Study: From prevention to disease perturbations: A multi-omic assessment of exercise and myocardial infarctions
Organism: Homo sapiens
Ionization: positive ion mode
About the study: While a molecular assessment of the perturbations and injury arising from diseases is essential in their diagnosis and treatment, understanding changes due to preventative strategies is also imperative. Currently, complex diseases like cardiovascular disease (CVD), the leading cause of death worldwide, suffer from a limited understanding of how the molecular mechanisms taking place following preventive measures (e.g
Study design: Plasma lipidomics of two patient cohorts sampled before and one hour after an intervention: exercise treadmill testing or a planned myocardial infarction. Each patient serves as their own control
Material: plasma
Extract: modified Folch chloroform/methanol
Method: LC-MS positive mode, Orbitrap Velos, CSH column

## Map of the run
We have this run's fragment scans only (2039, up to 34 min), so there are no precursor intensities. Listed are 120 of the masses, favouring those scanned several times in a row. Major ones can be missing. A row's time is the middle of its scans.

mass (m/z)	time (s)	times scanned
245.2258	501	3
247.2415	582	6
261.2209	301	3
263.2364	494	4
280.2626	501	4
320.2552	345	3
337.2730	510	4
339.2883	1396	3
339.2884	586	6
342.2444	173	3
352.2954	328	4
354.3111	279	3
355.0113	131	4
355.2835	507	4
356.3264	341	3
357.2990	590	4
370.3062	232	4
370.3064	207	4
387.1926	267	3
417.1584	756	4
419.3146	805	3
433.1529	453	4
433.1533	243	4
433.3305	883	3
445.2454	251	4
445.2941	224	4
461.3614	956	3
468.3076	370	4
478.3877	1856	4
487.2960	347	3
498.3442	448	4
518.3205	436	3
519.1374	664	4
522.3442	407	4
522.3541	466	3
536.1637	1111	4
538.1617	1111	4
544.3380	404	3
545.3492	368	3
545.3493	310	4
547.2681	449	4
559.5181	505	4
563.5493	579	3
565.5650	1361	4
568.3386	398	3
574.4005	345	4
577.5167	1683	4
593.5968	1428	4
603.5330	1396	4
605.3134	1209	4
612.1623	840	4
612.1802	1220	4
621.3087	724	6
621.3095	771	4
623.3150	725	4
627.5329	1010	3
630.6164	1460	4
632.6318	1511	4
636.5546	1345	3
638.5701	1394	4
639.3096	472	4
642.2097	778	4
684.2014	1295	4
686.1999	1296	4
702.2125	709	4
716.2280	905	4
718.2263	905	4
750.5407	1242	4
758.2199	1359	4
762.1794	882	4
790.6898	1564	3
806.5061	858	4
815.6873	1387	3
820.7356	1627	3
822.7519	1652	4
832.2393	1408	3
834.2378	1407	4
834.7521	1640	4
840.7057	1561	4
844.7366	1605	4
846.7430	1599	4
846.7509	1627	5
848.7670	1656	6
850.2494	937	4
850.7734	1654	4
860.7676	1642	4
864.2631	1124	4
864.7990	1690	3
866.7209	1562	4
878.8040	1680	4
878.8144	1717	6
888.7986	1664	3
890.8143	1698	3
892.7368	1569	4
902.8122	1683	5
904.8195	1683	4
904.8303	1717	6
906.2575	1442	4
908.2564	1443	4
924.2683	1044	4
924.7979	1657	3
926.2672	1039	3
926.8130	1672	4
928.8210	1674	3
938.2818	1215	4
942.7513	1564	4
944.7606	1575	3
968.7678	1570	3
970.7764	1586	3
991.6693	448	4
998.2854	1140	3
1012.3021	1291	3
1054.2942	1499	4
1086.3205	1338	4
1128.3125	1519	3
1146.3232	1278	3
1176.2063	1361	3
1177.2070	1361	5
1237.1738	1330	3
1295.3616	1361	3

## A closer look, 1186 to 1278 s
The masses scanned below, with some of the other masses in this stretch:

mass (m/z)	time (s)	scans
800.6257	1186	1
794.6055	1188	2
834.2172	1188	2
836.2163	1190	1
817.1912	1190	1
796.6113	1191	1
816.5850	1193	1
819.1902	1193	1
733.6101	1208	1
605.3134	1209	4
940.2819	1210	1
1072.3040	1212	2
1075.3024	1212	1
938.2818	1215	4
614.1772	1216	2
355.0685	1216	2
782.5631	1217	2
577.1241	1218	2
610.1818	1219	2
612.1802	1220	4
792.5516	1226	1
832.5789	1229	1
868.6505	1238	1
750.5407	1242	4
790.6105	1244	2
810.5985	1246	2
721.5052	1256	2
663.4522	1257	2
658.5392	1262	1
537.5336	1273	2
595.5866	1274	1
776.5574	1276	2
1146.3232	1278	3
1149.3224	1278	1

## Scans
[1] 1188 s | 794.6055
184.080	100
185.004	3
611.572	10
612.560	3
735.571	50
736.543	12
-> Ion formula C46H85NO7P+; adduct and structure open. This scan alone may not settle the call. Much of the strong signal is not assigned to this ion.

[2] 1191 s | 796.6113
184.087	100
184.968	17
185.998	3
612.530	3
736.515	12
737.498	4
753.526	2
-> Ion formula probably C46H85NO7P+. What was isolated is the M+2 isotope of that ion. Estimated probability 0.84.

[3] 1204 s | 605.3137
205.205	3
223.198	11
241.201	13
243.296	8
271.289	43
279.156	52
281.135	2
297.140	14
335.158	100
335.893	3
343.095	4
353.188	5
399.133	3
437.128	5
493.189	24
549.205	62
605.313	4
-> Ion formula C33H51O6P2+; adduct and structure open. This scan alone may not settle the call. Much of the strong signal is not assigned to this ion.

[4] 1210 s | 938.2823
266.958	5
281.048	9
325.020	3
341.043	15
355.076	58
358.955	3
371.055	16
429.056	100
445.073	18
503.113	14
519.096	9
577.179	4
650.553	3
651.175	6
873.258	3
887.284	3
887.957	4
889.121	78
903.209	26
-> Reads as siloxane background ion. This scan alone may not settle the call. Estimated probability 0.93.

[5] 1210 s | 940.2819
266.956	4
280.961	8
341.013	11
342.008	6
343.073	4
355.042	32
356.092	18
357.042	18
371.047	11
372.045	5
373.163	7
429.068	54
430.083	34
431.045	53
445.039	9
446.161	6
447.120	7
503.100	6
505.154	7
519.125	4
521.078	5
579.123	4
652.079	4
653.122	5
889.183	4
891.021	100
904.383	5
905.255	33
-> Reads as siloxane background ion. This scan alone may not settle the call. Estimated probability 0.93.

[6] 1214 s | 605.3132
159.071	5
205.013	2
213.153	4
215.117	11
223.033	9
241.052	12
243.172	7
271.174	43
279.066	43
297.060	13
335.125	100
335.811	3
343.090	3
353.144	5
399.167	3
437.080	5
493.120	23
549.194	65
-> Ion formula C33H51O6P2+; adduct and structure open. This scan alone may not settle the call.

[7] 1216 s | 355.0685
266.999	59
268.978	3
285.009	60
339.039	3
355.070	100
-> Reads as siloxane background ion. Estimated probability 0.95.

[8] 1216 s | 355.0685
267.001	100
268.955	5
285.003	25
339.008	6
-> Reads as siloxane background ion. This scan alone may not settle the call. Estimated probability 0.93.

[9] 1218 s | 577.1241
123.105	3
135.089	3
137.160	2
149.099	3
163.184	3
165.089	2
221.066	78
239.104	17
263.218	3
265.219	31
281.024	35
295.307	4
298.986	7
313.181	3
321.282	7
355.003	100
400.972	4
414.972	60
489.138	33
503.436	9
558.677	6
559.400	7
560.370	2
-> Reads as siloxane background ion. This scan alone may not settle the call. Estimated probability 0.93.

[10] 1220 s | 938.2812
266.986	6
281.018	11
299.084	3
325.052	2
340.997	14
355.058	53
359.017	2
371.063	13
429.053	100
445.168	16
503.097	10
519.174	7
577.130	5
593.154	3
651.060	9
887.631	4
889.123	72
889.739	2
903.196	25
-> Reads as siloxane background ion. This scan alone may not settle the call. Estimated probability 0.93.

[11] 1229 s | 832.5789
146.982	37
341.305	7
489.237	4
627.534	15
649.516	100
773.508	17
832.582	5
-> Tentatively the lipid PC 38:4 (C46H84NO8P, [M+Na]+). Estimated probability 0.50.
Annotated peaks:
146.982 = C2H5NaO4P+
341.305 = C21H41O3+
489.237 = C25H39NaO6P+
773.508 = C43H75NaO8P+ (C3H9N lost)
832.582 = C46H84NNaO8P+ precursor

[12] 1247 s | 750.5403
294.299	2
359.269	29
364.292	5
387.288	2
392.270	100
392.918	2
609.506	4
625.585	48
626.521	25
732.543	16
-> Ion formula probably C43H77NO7P+. Estimated probability 0.61.
Annotated peaks:
359.269 = C20H40O3P+

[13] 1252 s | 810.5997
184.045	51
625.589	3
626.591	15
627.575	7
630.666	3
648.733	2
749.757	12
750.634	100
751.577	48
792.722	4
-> Ion formula probably C46H85NO8P+. Much of the strong signal is not assigned to this ion.

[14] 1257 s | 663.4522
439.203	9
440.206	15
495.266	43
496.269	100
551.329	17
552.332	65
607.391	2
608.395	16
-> [M+H]+ of C42H63O4P, probably Tris(2,4-di-tert-butylphenyl)phosphate, CC(C)(C)c1ccc(OP(=O)(Oc2ccc(C(C)(C)C)cc2C(C)(C)C)Oc2ccc(C(C)(C)C)cc2C(C)(C)C)c(C(C)(C)C)c1.

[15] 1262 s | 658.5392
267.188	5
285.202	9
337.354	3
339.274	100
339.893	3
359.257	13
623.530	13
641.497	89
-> Ion formula probably C41H72NO5+. This scan alone may not settle the call.

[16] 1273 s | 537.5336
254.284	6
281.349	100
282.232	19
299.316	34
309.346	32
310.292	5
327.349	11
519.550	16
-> Ion formula probably C34H69N2O2+. Much of the strong signal is not assigned to this ion.

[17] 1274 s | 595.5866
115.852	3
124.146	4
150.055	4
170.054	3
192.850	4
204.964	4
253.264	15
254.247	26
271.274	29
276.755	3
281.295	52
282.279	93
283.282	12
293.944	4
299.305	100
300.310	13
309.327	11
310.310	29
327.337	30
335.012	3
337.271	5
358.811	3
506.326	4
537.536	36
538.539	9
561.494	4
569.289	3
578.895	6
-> Candidate ion formulas, none certain: C36H75N4O2+, score 0.31.

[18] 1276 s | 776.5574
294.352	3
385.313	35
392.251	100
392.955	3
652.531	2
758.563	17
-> Likely the lipid PE 40:5 (C45H80NO8P, [M+H-H2O]+). Estimated probability 0.72.

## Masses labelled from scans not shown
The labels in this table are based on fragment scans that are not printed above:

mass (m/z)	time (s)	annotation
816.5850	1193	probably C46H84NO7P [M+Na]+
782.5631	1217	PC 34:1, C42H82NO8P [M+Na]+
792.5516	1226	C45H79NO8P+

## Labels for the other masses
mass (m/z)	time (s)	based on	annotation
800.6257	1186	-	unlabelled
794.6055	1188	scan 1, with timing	probably [M+H]+ of the molecule that gives 816.5850 (C46H84NO7P)
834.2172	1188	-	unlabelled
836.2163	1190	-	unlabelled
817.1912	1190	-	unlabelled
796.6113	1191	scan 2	perhaps an isotope peak of C46H85NO7P+
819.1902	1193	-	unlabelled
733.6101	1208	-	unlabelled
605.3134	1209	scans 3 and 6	probably C33H51O6P2+ (the spectrum may be mixed)
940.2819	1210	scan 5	probably a siloxane background ion
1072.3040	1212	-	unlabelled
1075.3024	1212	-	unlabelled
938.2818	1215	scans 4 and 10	probably a siloxane background ion
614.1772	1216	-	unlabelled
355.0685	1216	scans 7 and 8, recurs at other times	probably a siloxane background ion (perhaps background, or a peak's tail)
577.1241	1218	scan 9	probably a siloxane background ion
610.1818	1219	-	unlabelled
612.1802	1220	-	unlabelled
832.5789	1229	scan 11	tentatively PC 38:4, C46H84NO8P [M+Na]+
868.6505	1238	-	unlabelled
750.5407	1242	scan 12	tentatively C43H77NO7P+
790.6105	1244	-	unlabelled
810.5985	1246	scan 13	tentatively C46H85NO8P+ (the spectrum may be mixed)
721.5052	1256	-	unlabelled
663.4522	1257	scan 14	likely Tris(2,4-di-tert-butylphenyl)phosphate, C42H63O4P [M+H]+, usually a lab contaminant
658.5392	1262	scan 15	tentatively C41H72NO5+
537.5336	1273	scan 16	tentatively C34H69N2O2+ (the spectrum may be mixed)
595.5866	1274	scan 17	unlabelled
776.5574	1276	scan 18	likely PE 40:5, C45H80NO8P [M+H-H2O]+
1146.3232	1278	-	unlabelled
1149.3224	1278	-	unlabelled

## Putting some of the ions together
- At 1193 s, 2 masses probably come from one molecule, C46H84NO7P: 816.5850 [M+Na]+ and 794.6055 [M+H]+.